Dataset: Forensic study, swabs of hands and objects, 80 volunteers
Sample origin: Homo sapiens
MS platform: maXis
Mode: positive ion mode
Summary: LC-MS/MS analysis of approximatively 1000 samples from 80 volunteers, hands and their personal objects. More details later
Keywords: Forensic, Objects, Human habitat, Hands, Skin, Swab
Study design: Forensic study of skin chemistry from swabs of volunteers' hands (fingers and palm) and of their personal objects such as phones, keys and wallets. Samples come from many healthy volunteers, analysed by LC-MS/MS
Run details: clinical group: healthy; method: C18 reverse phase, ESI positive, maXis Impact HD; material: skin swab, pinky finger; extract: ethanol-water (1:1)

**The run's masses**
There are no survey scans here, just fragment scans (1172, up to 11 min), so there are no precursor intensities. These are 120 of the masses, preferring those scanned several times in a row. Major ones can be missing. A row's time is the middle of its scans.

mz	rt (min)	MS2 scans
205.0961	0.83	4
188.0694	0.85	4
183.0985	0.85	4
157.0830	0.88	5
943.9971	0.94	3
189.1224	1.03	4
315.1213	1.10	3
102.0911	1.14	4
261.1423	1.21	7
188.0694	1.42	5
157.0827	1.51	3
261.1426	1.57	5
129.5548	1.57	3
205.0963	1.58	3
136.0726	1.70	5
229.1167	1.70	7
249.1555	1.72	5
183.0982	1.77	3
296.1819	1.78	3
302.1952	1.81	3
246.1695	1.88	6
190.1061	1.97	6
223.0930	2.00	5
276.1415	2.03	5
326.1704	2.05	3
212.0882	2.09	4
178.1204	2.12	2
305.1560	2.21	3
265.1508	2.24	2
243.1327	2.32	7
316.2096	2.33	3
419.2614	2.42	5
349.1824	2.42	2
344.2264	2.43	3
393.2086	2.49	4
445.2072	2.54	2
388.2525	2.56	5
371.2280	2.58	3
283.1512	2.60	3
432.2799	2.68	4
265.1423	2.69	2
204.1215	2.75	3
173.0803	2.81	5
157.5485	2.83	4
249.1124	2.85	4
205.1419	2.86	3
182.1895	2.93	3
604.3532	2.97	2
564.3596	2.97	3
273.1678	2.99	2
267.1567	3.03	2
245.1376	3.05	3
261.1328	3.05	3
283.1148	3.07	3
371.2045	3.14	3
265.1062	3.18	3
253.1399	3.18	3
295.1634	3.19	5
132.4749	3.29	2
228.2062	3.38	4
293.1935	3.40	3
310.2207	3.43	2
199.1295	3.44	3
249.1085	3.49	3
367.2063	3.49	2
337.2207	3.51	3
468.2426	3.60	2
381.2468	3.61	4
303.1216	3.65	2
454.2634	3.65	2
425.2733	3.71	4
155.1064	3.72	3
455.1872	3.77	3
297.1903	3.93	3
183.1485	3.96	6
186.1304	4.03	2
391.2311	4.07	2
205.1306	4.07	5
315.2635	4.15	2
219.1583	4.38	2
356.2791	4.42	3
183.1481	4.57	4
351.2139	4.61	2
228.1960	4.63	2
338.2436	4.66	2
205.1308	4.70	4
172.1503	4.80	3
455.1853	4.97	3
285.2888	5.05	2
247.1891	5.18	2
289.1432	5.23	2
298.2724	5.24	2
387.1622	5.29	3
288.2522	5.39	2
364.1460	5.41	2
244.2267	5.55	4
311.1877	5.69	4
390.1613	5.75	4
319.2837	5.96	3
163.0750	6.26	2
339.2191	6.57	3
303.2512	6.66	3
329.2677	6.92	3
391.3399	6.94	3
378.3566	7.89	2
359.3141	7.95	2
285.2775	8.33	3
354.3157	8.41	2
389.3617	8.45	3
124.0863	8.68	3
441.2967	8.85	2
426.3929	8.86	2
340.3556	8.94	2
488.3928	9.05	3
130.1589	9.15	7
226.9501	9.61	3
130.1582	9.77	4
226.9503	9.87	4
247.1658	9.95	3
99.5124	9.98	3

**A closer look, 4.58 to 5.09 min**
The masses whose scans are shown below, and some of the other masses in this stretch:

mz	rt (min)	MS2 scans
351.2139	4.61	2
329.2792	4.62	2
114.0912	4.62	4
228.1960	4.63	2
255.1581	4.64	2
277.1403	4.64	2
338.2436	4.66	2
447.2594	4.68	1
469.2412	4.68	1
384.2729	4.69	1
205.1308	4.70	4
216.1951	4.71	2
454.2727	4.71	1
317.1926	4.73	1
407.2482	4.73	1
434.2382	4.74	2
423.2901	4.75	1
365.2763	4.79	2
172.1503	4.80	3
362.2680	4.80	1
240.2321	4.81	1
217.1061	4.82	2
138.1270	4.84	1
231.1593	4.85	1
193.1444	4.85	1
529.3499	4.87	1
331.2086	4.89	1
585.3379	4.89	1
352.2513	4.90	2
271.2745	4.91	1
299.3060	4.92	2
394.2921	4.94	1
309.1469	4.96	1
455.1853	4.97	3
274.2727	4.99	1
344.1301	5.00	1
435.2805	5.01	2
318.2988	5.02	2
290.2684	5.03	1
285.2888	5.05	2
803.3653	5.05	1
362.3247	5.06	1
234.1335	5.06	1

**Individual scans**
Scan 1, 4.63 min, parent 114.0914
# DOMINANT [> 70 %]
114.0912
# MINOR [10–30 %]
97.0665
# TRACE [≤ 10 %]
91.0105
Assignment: Composition C6H12NO+; not identified further. This scan alone may not settle the call.

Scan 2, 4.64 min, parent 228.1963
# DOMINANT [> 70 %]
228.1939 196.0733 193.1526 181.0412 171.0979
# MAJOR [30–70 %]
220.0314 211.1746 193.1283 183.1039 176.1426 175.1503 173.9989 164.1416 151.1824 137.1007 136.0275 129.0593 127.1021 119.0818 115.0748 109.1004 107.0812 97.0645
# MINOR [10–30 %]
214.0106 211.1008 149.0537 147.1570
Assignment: Composition C13H26NO2+; not identified further. This scan alone may not settle the call. Much of the strong signal is not assigned to this ion.

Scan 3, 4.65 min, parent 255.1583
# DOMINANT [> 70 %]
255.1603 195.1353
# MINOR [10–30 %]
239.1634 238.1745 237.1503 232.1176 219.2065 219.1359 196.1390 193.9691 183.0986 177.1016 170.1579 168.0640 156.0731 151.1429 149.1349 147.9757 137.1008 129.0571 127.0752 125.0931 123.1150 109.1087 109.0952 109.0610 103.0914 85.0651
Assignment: Best ion formula, uncertain: C14H23O4+. Much of the strong signal is not assigned to this ion.

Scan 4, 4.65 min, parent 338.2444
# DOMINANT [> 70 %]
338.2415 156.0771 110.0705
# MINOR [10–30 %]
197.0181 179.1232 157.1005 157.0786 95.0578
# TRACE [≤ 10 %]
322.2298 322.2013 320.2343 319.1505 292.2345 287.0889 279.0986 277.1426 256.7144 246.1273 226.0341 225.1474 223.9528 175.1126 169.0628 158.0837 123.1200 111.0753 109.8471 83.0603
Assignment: Likely 2-(dodecanoylamino)-3-(1H-imidazol-5-yl)propanoic acid, CCCCCCCCCCCC(=O)NC(Cc1cnc[nH]1)C(=O)O or a close isomer (C18H31N3O3, [M+H]+). (p = 0.74).
Ranked candidates for C18H31N3O3 [M+H]+: 2-(dodecanoylamino)-3-(1H-imidazol-5-yl)propanoic acid, CCCCCCCCCCCC(=O)NC(Cc1cnc[nH]1)C(=O)O: 0.43; His-C12:0, CCCCCCCCCCCC(=O)NC(Cc1ncc[nH]1)C(=O)O: 0.09; none of these: 0.48

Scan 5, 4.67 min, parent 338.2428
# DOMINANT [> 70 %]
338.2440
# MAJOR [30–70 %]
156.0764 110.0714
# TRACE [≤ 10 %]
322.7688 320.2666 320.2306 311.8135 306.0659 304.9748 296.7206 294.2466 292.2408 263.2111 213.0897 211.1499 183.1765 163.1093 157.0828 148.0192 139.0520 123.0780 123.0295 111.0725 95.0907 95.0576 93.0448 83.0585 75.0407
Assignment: Tentatively 2-(dodecanoylamino)-3-(1H-imidazol-5-yl)propanoic acid, CCCCCCCCCCCC(=O)NC(Cc1cnc[nH]1)C(=O)O or a related isomer (C18H31N3O3, [M+H]+). (p = 0.57).
Ranked candidates for C18H31N3O3 [M+H]+: 2-(dodecanoylamino)-3-(1H-imidazol-5-yl)propanoic acid, CCCCCCCCCCCC(=O)NC(Cc1cnc[nH]1)C(=O)O: 0.43; His-C12:0, CCCCCCCCCCCC(=O)NC(Cc1ncc[nH]1)C(=O)O: 0.09; none of these: 0.48

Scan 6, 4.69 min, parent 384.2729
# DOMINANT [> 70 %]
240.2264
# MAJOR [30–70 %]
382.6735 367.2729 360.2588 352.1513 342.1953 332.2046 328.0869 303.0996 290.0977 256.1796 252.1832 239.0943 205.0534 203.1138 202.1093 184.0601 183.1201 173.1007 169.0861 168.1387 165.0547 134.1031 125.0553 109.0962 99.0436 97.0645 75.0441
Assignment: Best ion formula, uncertain: C21H38NO5+. Much of the strong signal is not assigned to this ion.

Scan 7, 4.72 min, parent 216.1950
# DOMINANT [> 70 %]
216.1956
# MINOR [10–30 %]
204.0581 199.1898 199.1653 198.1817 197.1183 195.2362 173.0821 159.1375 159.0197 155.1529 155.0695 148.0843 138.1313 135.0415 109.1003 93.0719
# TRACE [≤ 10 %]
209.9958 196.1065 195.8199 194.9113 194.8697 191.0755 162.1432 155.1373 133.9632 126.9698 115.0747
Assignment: Best ion formula, uncertain: C12H26NO2+.

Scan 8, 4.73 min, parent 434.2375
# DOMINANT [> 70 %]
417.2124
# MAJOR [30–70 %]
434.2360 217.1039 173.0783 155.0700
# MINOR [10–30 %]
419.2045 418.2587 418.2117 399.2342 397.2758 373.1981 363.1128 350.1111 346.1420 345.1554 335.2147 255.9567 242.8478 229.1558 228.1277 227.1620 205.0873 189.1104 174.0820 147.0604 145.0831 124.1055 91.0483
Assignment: Formula candidates: C19H37N3O6P+, score 0.17. Mass differences fit NH3 to 417.2124.

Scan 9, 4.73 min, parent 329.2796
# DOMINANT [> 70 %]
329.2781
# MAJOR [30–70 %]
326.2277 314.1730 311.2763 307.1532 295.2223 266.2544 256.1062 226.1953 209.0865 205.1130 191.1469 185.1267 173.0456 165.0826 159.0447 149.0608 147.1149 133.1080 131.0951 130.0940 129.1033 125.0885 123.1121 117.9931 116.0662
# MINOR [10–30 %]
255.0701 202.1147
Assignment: Best ion formula, uncertain: C18H37N2O3+. This scan alone may not settle the call. Much of the strong signal is not assigned to this ion.

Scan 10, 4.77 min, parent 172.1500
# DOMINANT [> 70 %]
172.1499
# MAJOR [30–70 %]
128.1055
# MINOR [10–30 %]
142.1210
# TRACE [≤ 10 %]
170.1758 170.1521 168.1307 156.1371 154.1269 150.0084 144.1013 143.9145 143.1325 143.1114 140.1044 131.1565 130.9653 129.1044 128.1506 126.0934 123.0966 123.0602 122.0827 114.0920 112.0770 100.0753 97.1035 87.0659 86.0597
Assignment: Unknown.

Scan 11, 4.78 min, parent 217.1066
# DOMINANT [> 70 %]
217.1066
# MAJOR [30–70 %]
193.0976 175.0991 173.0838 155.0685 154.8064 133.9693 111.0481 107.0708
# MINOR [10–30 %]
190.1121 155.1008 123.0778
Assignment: Best ion formula, uncertain: C10H17O5+. This spectrum alone may not be enough to confirm it. Much of the strong signal is not assigned to this ion.

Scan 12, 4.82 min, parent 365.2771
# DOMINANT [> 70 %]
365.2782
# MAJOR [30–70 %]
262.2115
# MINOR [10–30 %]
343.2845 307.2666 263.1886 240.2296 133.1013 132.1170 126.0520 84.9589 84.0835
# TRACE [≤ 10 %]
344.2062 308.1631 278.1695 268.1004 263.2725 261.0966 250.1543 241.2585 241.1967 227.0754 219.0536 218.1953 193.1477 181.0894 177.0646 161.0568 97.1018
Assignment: Tentatively Lauramidopropyl betaine, CCCCCCCCCCCC(=O)NCCC[N+](C)(C)CC(=O)[O-] or a related isomer (C19H38N2O3, [M+Na]+).

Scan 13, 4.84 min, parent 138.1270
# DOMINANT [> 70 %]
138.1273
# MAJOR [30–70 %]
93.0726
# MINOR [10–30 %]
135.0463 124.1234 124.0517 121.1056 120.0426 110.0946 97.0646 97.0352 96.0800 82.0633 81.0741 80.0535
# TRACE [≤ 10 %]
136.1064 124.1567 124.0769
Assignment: C9H16N+; most likely C9H15N as [M+H]+. No structure assigned. Much of the strong signal is not assigned to this ion.

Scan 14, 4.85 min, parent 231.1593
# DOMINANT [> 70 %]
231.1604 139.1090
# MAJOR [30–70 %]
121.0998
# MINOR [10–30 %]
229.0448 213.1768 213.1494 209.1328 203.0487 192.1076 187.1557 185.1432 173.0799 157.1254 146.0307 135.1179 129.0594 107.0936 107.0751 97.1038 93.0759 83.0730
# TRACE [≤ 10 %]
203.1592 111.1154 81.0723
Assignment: Mass differences fit H2O to 213.1494. Fragments with one fitting formula: 111.1154 C8H15+.

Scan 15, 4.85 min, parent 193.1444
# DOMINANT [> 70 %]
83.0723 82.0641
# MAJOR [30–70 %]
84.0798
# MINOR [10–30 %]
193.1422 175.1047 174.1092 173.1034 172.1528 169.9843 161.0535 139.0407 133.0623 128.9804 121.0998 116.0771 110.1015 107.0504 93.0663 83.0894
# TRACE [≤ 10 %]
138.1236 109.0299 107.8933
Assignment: Formula candidates: C10H17N4+, score 0.10. Fragments with one fitting formula: 84.0798 C5H10N+. Commonly read as 84.0798 (lysine or pipecolate immonium), though other structures fit.

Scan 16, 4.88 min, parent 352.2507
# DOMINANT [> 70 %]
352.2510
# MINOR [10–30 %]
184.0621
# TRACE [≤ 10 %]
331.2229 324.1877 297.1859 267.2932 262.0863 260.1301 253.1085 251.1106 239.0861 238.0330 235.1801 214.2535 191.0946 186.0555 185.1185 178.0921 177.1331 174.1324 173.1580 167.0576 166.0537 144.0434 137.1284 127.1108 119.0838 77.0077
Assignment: Best ion formula, uncertain: C17H38NO4S+.

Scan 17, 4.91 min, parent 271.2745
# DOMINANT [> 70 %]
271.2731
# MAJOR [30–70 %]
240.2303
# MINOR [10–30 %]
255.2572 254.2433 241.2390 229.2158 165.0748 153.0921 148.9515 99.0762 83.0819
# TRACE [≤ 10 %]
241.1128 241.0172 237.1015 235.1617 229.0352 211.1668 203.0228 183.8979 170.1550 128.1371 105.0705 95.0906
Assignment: Best ion formula, uncertain: C16H35N2O+. This scan alone may not settle the call.

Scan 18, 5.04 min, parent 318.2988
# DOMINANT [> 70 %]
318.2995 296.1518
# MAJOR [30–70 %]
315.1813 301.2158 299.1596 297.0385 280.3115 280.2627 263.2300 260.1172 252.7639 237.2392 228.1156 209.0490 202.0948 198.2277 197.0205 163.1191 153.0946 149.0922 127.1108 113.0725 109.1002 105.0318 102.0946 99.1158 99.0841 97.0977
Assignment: Best ion formula, uncertain: C18H40NO3+. Much of the strong signal is not assigned to this ion.

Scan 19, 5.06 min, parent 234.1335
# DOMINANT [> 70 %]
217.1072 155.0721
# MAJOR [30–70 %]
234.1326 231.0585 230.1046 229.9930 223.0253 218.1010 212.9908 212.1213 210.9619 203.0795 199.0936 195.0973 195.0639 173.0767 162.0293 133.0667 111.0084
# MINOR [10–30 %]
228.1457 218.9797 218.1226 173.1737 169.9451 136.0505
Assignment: Best ion formula, uncertain: C10H20NO5+. This spectrum alone may not be enough to confirm it. Much of the strong signal is not assigned to this ion.

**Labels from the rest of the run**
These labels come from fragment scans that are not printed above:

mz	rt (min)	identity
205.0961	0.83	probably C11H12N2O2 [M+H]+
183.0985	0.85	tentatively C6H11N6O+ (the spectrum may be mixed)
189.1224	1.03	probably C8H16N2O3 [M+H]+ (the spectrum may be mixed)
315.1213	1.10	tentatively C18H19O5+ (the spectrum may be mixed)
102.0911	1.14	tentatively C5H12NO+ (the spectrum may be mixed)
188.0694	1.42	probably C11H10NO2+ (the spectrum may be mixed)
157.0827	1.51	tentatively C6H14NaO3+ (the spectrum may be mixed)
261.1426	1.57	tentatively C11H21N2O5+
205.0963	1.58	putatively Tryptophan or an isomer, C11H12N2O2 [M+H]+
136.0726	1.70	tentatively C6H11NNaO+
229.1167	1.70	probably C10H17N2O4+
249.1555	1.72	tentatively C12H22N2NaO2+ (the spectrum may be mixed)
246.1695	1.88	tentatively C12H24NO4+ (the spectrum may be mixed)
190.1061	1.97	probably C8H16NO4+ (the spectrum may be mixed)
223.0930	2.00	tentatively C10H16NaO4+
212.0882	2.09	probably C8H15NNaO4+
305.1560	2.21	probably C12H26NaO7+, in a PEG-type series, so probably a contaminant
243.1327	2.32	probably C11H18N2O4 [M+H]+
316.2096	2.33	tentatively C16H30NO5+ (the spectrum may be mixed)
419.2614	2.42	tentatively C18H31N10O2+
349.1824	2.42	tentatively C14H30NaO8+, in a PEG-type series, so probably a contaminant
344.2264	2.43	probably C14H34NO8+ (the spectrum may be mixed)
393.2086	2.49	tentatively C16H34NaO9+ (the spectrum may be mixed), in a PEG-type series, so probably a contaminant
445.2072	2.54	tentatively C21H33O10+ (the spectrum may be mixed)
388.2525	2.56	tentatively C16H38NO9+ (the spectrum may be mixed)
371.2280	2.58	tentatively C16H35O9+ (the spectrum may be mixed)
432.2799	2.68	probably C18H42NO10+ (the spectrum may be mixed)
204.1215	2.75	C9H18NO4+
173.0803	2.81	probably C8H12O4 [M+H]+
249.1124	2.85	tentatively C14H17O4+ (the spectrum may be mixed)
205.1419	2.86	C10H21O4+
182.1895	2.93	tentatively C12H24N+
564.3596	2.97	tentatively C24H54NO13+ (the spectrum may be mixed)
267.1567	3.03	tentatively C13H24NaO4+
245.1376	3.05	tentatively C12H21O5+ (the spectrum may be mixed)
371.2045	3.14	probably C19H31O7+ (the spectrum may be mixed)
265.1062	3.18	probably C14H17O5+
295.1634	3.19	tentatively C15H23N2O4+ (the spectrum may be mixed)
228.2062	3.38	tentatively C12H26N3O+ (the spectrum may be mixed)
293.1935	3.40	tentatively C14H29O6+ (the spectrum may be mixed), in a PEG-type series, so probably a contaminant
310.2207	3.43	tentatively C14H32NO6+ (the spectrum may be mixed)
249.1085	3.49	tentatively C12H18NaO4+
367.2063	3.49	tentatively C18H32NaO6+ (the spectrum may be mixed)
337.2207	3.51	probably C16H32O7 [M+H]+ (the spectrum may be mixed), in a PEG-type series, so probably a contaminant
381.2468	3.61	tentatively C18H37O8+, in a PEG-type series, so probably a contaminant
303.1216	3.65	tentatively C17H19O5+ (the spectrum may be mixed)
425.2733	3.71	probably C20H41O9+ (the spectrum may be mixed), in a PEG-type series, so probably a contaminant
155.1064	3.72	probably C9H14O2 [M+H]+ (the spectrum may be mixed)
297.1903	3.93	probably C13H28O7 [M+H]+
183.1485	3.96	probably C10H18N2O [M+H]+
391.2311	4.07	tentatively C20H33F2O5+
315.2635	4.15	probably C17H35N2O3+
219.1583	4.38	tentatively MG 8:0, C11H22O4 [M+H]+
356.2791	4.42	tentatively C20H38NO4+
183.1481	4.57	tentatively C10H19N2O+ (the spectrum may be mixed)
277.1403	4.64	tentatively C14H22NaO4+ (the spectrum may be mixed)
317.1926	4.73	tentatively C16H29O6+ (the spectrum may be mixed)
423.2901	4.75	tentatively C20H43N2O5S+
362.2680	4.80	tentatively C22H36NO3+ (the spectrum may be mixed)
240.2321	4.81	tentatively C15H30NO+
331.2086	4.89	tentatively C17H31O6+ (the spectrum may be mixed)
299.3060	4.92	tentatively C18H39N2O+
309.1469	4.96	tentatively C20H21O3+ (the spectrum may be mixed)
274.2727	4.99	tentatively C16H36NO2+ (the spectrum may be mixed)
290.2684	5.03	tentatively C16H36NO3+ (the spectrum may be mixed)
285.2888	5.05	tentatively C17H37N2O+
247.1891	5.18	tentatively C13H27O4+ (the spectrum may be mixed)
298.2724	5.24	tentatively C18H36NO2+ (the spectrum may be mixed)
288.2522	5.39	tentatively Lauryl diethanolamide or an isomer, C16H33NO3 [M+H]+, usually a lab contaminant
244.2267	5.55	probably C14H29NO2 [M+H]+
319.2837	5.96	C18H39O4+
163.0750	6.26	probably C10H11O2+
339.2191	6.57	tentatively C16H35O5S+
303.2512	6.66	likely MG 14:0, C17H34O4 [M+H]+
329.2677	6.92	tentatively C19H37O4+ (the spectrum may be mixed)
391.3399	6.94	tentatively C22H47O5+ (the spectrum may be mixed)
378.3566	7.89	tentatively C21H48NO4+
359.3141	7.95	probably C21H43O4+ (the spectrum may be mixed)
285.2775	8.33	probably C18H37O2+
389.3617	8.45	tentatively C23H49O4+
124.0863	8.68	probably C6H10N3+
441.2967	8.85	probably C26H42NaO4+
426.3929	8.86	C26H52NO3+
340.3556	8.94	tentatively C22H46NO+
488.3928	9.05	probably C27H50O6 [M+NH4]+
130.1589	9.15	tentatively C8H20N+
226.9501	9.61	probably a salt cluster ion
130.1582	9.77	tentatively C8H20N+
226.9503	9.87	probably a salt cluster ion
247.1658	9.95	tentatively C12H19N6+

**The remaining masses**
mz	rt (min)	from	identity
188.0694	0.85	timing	probably [M+H-NH3]+ of the molecule that gives 205.0961 (C11H12N2O2)
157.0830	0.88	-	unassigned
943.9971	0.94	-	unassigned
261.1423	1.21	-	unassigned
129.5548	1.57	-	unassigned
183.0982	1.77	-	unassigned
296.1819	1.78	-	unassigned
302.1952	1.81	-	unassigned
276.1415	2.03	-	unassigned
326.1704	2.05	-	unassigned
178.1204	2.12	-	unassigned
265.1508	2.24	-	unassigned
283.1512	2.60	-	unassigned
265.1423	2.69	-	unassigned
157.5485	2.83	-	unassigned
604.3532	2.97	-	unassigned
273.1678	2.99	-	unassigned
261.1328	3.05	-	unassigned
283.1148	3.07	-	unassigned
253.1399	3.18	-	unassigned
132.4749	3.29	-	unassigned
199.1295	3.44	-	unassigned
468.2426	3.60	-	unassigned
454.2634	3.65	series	likely a PEG-type polymer or detergent, in a series 44.026 Da apart in neutral mass
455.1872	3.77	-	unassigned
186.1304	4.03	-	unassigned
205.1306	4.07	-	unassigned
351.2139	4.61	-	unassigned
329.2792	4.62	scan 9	tentatively C18H37N2O3+ (the spectrum may be mixed)
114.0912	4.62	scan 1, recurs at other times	probably C6H12NO+ (perhaps background, or a peak's tail)
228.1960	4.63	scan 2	probably C13H26NO2+ (the spectrum may be mixed)
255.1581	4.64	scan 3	tentatively C14H23O4+ (the spectrum may be mixed)
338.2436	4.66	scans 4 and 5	likely 2-(dodecanoylamino)-3-(1H-imidazol-5-yl)propanoic acid or an isomer, C18H31N3O3 [M+H]+
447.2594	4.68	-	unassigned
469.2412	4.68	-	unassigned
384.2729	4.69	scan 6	tentatively C21H38NO5+ (the spectrum may be mixed)
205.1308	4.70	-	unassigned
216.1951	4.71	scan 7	tentatively C12H26NO2+
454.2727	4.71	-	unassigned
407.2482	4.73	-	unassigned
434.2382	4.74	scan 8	unassigned
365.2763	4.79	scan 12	tentatively Lauramidopropyl betaine or an isomer, C19H38N2O3 [M+Na]+, usually a lab contaminant
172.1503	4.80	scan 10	unassigned
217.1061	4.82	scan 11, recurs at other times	tentatively C10H17O5+ (the spectrum may be mixed) (perhaps background, or a peak's tail)
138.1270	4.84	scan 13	probably C9H15N [M+H]+ (the spectrum may be mixed)
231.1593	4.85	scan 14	unassigned
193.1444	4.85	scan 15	unassigned
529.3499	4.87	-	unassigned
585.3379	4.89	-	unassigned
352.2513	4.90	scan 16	tentatively C17H38NO4S+
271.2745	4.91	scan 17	tentatively C16H35N2O+
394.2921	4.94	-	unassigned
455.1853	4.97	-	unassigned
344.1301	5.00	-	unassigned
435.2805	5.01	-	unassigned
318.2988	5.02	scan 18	tentatively C18H40NO3+ (the spectrum may be mixed)
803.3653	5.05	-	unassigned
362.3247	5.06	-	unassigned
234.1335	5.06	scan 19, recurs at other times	tentatively C10H20NO5+ (the spectrum may be mixed) (perhaps background, or a peak's tail)
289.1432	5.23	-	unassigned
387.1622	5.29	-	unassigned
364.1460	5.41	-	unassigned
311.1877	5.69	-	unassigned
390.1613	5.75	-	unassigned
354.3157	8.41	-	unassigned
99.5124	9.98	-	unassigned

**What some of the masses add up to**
- At 0.83 min, 2 masses probably come from one molecule, C11H12N2O2: 205.0961 [M+H]+ and 188.0694 [M+H-NH3]+.